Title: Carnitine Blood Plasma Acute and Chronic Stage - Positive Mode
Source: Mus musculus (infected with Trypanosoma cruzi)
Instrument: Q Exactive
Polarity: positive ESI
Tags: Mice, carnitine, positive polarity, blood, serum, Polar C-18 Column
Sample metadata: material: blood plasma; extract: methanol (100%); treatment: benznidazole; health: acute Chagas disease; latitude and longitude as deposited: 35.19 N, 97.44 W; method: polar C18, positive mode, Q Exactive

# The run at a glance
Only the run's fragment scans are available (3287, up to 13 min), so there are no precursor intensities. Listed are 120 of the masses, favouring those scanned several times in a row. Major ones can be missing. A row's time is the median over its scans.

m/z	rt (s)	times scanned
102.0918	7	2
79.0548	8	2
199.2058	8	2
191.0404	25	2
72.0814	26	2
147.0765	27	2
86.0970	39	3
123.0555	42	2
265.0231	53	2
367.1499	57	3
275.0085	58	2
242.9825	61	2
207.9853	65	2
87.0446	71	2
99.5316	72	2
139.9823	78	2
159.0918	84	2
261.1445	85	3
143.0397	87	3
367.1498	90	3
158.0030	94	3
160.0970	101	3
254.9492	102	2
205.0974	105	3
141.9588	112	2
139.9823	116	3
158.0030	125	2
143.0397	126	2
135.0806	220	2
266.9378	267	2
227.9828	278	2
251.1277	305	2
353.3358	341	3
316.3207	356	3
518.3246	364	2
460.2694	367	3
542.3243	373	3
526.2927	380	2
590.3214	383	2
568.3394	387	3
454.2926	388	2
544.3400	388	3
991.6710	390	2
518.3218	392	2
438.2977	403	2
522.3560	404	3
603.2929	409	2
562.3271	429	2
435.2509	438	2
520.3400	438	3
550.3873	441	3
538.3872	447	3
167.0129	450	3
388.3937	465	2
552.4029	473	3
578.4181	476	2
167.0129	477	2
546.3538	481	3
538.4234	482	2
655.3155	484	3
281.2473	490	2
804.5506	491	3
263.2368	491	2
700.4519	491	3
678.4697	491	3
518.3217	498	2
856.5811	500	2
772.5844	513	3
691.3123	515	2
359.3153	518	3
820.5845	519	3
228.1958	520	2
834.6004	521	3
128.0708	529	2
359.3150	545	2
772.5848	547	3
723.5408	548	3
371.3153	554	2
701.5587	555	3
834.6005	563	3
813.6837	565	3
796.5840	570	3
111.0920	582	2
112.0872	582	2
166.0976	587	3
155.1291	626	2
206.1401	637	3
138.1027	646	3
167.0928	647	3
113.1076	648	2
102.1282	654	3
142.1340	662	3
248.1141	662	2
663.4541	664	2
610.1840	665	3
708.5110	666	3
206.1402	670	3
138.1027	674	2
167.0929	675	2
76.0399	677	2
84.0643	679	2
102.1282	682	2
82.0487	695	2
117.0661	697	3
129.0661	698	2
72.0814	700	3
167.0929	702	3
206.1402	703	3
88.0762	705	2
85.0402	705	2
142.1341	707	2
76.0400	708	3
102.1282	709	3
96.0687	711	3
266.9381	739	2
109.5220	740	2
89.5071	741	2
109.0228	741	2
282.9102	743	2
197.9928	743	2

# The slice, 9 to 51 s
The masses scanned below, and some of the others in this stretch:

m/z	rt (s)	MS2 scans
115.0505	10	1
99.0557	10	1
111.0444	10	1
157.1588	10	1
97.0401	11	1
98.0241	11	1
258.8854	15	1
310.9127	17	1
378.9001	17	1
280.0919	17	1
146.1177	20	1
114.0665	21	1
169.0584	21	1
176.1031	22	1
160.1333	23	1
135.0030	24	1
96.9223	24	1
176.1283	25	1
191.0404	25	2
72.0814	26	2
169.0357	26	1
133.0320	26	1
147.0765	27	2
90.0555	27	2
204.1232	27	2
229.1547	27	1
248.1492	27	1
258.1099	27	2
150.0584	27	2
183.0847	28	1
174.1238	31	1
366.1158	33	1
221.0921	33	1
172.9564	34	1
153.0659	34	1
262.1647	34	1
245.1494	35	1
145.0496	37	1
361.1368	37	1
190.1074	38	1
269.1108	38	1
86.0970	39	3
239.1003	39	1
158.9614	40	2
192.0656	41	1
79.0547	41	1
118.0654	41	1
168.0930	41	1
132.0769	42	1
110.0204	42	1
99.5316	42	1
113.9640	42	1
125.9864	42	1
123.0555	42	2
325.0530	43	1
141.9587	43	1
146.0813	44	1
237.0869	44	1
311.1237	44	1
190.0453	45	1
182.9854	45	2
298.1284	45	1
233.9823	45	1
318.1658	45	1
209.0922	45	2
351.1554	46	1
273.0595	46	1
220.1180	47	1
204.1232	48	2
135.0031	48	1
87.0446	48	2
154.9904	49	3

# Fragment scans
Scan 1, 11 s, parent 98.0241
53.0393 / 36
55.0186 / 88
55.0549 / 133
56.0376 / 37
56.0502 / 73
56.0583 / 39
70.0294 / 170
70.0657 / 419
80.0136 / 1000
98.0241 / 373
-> Ion formula C4H4NO2+; adduct and structure open. (p = 1.00).
Assigned peaks: 98.0241 = precursor; 80.0136 = C4H2NO+ loss of H2O; 70.0294 = C3H4NO+ loss of CO; 55.0186 = C3H3O+ loss of HNCO

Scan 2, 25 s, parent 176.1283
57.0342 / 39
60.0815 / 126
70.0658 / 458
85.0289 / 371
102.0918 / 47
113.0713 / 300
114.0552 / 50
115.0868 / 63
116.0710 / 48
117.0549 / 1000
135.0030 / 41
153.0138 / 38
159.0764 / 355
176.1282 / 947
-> Ion formula C8H18NO3+; adduct and structure open. (p = 0.95).
Assigned peaks: 176.1282 = precursor; 117.0549 = C5H9O3+ loss of C3H9N; 116.0710 = C5H10NO2+ loss of C3H8O; 114.0552 = C5H8NO2+; 102.0918 = C5H12NO+ loss of C3H6O2; 85.0289 = C4H5O2+; 70.0658 = C4H8N+; 60.0815 = C3H10N+

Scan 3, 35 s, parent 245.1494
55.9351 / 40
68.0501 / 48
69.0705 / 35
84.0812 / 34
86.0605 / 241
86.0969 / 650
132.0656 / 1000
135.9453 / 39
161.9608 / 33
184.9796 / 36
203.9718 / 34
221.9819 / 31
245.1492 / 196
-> Tentatively CC(C)CC(N)C(=O)N1CC(O)CC1C(=O)O or a related isomer (C11H20N2O4, [M+H]+). (p = 0.69). Likely class: Carboxylic acids and derivatives.
Assigned peaks: 245.1492 = precursor; 132.0656 = C5H10NO3+; 86.0969 = C5H12N+; 86.0605 = C4H8NO+; 68.0501 = C4H6N+

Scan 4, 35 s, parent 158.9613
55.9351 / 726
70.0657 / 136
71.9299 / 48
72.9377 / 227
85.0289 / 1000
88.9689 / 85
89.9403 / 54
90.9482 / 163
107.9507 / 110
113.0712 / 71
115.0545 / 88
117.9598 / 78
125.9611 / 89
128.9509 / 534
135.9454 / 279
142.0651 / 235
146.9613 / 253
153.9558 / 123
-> Reads as salt cluster ion. (p = 0.80)

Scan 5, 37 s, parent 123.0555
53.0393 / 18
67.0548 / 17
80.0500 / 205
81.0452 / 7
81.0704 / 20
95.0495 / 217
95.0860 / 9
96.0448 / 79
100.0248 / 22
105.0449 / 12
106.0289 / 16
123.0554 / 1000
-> Ion formula C6H7N2O+; adduct and structure open. (p = 1.00). Likely class: Pyridines and derivatives.
Assigned peaks: 123.0554 = precursor; 106.0289 = C6H4NO+ loss of NH3; 105.0449 = C6H5N2+ loss of H2O; 96.0448 = C5H6NO+ loss of HCN; 80.0500 = C5H6N+ loss of HNCO; 67.0548 = C5H7+ loss of CN2O; 53.0393 = C4H5+ loss of C2H2N2O

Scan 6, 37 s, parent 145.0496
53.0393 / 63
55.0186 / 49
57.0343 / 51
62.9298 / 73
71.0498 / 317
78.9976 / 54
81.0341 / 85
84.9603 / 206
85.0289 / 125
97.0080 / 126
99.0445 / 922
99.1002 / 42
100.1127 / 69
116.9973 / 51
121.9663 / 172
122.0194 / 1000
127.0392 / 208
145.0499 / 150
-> Ion formula C6H9O4+; adduct and structure open. (p = 0.99).
Assigned peaks: 145.0499 = precursor; 127.0392 = C6H7O3+ loss of H2O; 99.0445 = C5H7O2+ loss of CH2O2; 85.0289 = C4H5O2+ loss of C2H4O2; 81.0341 = C5H5O+ loss of CH2O2 + H2O; 71.0498 = C4H7O+ loss of C2H2O3; 57.0343 = C3H5O+ loss of C3H4O3; 55.0186 = C3H3O+ loss of C3H6O3; 53.0393 = C4H5+ loss of C2H4O4

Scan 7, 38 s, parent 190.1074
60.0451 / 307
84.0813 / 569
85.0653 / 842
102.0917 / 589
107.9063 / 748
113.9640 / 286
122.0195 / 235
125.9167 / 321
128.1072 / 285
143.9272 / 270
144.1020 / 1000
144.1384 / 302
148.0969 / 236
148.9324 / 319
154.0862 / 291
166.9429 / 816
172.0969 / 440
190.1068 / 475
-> Ion formula C8H16NO4+; adduct and structure open. (p = 1.00).
Assigned peaks: 190.1068 = precursor; 172.0969 = C8H14NO3+ loss of H2O; 154.0862 = C8H12NO2+ loss of 2 H2O; 148.0969 = C6H14NO3+ loss of C2H2O; 144.1020 = C7H14NO2+ loss of CH2O2; 128.1072 = C7H14NO+ loss of CH2O3; 102.0917 = C5H12NO+ loss of C3H4O3; 85.0653 = C5H9O+; 84.0813 = C5H10N+; 60.0451 = C2H6NO+

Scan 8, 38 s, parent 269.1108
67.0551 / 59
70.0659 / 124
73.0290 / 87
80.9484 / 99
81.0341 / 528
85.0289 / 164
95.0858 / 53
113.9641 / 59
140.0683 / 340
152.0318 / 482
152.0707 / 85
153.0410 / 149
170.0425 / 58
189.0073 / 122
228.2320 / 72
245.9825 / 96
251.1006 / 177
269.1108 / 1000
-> Tentative composition C10H18N2NaO5+. (p = 0.52).
Possible structures for C10H18N2O5 [M+Na]+ (probability): 0.16 gamma-glutamylvaline, CC(C)C(NC(=O)CCC(N)C(=O)O)C(=O)O; 0.04 H-glu-val-oh, CC(C)C(NC(=O)C(N)CCC(=O)O)C(=O)O; 0.80 other
Assigned peaks: 269.1108 = precursor; 251.1006 = C10H16N2NaO4+ loss of H2O; 170.0425 = C5H9NNaO4+ loss of C5H9NO; 152.0707 = C8H10NO2+; 152.0318 = C5H7NNaO3+; 140.0683 = C5H11NNaO2+; 95.0858 = C7H11+; 85.0289 = C4H5O2+; 81.0341 = C5H5O+; 73.0290 = C3H5O2+; 70.0659 = C4H8N+; 67.0551 = C5H7+

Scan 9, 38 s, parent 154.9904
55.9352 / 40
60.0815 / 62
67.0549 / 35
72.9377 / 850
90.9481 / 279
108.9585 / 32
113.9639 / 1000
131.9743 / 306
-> Reads as inorganic or metal-containing ion. (p = 0.80)

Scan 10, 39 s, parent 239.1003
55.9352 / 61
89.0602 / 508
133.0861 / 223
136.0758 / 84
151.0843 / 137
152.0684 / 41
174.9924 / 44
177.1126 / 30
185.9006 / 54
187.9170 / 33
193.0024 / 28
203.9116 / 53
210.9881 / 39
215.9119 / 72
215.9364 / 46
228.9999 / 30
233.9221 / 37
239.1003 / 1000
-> [M+Na]+ of C9H16N2O4; best candidate, uncertain: 2,5-Bis(acetylamino)pentanoic acid, CC(=O)NCCCC(NC(C)=O)C(=O)O. (p = 0.52). Likely class: Carboxylic acids and derivatives.
Possible structures for C9H16N2O4 [M+Na]+ (probability): 0.52 2,5-Bis(acetylamino)pentanoic acid, CC(=O)NCCCC(NC(C)=O)C(=O)O; 0.48 other
Assigned peaks: 239.1003 = precursor; 152.0684 = C6H11NNaO2+ loss of C3H5NO2; 151.0843 = C6H12N2NaO+ loss of C3H4O3; 136.0758 = C8H10NO+; 133.0861 = C6H13O3+; 89.0602 = C4H9O2+

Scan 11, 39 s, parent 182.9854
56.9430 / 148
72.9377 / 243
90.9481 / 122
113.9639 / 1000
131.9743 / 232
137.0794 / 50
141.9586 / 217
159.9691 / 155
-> Reads as inorganic or metal-containing ion. (p = 0.80)

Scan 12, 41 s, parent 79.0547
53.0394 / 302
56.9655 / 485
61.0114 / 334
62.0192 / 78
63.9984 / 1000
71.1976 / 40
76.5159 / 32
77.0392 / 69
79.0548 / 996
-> Ion formula C6H7+; adduct and structure open. A better scan would help confirm this.

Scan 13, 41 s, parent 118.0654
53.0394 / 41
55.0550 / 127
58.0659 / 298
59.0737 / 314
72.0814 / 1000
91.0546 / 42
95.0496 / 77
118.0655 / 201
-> Ion formula C8H8N+; adduct and structure open.

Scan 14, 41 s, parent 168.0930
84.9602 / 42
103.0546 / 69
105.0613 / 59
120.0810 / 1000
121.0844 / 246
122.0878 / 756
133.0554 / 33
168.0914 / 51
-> Neutral losses: CH2O2 to 122.0878. Small ions: 103.0546 C8H7+.

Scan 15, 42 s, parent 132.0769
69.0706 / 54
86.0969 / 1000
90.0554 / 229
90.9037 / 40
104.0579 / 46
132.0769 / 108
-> Ion formula C4H10N3O2+; adduct and structure open. Some main peaks are unassigned, so the spectrum may be mixed.

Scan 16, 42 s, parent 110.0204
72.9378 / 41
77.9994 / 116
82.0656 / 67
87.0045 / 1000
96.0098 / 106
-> Reads as inorganic or metal-containing ion. (p = 0.92)

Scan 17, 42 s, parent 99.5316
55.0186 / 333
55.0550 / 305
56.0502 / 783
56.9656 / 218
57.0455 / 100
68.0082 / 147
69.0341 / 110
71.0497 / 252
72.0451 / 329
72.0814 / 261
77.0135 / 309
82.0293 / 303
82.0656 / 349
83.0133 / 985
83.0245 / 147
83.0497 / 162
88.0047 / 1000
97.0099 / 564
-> No confident match or formula.

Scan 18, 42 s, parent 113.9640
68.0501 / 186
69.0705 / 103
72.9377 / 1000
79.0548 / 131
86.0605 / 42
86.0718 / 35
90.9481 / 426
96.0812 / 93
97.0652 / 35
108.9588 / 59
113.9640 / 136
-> Reads as iron adduct ion (FeC2H4NO+). (p = 0.97)

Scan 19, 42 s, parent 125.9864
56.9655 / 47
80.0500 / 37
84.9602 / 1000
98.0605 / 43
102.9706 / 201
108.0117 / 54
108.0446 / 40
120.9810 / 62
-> Reads as calcium adduct ion (CaC3H4NO2+). (p = 0.65)

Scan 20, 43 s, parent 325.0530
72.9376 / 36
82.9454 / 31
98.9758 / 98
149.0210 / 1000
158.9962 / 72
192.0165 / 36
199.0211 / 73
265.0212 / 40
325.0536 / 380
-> C12H14NaO9+; most likely C12H14O9 as [M+Na]+. No structure assigned. A better scan would help confirm this. (p = 0.86).
Assigned peaks: 325.0536 = precursor; 199.0211 = C6H8NaO6+; 149.0210 = C6H6NaO3+

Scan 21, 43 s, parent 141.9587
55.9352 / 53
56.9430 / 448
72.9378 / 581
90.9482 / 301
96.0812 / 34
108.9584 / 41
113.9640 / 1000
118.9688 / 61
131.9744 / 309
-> Reads as inorganic or metal-containing ion. (p = 0.80)

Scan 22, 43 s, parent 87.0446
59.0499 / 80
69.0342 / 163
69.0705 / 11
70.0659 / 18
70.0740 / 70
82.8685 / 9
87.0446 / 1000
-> Neutral losses: H2O to 69.0342, CO to 59.0499. Small ions: 69.0342 C4H5O+, 59.0499 C3H7O+.

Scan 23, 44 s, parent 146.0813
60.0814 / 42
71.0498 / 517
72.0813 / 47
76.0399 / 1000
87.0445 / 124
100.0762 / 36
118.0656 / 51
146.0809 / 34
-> [M+H]+ of C6H11NO3; best candidate, uncertain: N-Isobutyrylglycine, CC(C)C(=O)NCC(=O)O. (p = 0.66). Likely class: Carboxylic acids and derivatives.
Possible structures for C6H11NO3 [M+H]+ (probability): 0.66 N-Isobutyrylglycine, CC(C)C(=O)NCC(=O)O; 0.11 N-butyrylglycine, CCCC(=O)NCC(=O)O; 0.23 other
Assigned peaks: 146.0809 = precursor; 87.0445 = C4H7O2+ loss of C2H5NO; 76.0399 = C2H6NO2+ loss of C4H6O; 72.0813 = C4H10N+ loss of C2H2O3; 71.0498 = C4H7O+ loss of C2H5NO2; 60.0814 = C3H10N+ loss of C3H2O3

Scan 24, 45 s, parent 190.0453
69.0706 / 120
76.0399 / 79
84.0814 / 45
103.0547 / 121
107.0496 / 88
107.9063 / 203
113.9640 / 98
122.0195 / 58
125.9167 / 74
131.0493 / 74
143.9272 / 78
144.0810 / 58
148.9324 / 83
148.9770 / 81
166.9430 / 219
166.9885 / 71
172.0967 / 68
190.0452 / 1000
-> Appears at about the same time as scan 23, and together they fit one molecule, C6H11NO3, as [M+H]+ there and [M+2Na-H]+ here. Going by this scan only: Small ions: 103.0547 C8H7+, 76.0399 C2H6NO2+.

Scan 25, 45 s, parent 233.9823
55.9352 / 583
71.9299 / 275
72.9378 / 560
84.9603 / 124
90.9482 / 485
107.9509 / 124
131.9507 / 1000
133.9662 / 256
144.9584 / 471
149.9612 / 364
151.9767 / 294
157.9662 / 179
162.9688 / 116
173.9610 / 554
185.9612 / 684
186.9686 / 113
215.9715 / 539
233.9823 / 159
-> Reads as inorganic or metal-containing ion. (p = 0.80)

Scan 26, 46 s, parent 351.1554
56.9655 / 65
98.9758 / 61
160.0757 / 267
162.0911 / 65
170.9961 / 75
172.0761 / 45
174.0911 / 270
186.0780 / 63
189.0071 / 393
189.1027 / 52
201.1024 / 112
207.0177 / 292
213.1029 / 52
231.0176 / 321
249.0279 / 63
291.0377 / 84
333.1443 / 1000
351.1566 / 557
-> Tentative composition C17H23N2O6+. (p = 0.56).
Assigned peaks: 351.1566 = precursor; 333.1443 = C17H21N2O5+ loss of H2O; 213.1029 = C13H13N2O+; 207.0177 = C9H5NO5+•; 201.1024 = C12H13N2O+; 189.1027 = C11H13N2O+; 174.0911 = C11H12NO+; 172.0761 = C11H10NO+; 162.0911 = C10H12NO+; 160.0757 = C10H10NO+

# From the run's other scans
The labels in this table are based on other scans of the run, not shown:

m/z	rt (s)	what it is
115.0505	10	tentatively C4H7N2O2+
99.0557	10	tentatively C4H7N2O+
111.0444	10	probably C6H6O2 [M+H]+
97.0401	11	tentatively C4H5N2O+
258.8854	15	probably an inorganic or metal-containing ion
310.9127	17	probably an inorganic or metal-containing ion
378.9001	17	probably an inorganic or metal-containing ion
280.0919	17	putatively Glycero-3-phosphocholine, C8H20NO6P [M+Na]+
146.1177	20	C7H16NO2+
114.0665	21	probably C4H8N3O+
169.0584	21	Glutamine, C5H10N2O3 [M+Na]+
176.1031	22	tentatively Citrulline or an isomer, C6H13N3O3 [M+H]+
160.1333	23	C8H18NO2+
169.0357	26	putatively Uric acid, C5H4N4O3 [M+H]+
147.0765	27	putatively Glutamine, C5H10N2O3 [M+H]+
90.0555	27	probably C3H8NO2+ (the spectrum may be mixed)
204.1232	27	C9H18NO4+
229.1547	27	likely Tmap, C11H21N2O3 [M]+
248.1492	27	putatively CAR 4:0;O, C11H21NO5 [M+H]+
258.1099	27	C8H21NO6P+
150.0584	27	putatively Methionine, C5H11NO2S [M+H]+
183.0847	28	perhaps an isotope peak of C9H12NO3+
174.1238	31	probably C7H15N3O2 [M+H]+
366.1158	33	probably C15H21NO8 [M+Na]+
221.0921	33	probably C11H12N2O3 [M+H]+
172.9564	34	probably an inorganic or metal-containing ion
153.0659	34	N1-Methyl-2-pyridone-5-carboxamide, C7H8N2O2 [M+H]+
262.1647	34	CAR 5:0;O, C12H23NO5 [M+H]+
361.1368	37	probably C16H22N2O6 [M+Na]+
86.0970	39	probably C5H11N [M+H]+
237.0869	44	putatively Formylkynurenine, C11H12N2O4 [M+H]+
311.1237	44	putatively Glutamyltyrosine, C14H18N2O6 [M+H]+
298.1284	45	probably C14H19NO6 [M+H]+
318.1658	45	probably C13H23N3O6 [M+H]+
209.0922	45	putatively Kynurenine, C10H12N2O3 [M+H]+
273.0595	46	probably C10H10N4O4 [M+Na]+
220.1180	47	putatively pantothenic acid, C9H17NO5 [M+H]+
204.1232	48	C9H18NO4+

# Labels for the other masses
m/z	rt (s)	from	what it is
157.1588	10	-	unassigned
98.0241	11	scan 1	C4H4NO2+
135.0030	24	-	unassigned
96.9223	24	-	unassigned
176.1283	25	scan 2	C8H18NO3+
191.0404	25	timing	probably [M+2Na-H]+ of the molecule that gives 147.0765 (putatively Glutamine)
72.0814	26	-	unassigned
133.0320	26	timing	probably [M+H-NH3]+ of the molecule that gives 150.0584 (putatively Methionine)
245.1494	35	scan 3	tentatively CC(C)CC(N)C(=O)N1CC(O)CC1C(=O)O or an isomer, C11H20N2O4 [M+H]+
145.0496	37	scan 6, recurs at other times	C6H9O4+ (perhaps background, or a peak's tail)
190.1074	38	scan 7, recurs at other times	C8H16NO4+ (perhaps background, or a peak's tail)
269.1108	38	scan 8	tentatively C10H18N2NaO5+
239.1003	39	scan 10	tentatively 2,5-Bis(acetylamino)pentanoic acid, C9H16N2O4 [M+Na]+
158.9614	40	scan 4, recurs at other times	probably a salt cluster ion (perhaps background, or a peak's tail)
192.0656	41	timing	probably [M+H-NH3]+ of the molecule that gives 209.0922 (putatively Kynurenine)
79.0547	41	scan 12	probably C6H7+
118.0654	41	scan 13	probably C8H8N+
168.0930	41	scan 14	unassigned
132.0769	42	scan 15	probably C4H10N3O2+ (the spectrum may be mixed)
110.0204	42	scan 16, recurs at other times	probably an inorganic or metal-containing ion (perhaps background, or a peak's tail)
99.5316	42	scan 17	unassigned
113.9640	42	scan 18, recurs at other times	probably an iron adduct ion (perhaps background, or a peak's tail)
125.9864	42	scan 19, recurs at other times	probably a calcium adduct ion (perhaps background, or a peak's tail)
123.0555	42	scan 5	C6H7N2O+
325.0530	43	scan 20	probably C12H14O9 [M+Na]+
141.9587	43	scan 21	probably an inorganic or metal-containing ion
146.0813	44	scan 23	tentatively N-Isobutyrylglycine, C6H11NO3 [M+H]+
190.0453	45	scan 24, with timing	probably [M+2Na-H]+ of the molecule that gives 146.0813 (tentatively N-Isobutyrylglycine)
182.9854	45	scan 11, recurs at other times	probably an inorganic or metal-containing ion (perhaps background, or a peak's tail)
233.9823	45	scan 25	probably an inorganic or metal-containing ion
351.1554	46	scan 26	tentatively C17H23N2O6+
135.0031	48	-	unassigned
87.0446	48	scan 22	unassigned
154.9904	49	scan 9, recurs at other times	probably an inorganic or metal-containing ion (perhaps background, or a peak's tail)

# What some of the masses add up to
- At 27 s, 2 masses probably come from one molecule, putatively Glutamine (C5H10N2O3): 147.0765 [M+H]+ and 191.0404 [M+2Na-H]+.
- At 27 s, 2 masses probably come from one molecule, putatively Methionine (C5H11NO2S): 150.0584 [M+H]+ and 133.0320 [M+H-NH3]+.
- At 44 s, 2 masses probably come from one molecule, tentatively N-Isobutyrylglycine (C6H11NO3): 146.0813 [M+H]+ and 190.0453 [M+2Na-H]+.
- At 45 s, 2 masses probably come from one molecule, putatively Kynurenine (C10H12N2O3): 209.0922 [M+H]+ and 192.0656 [M+H-NH3]+.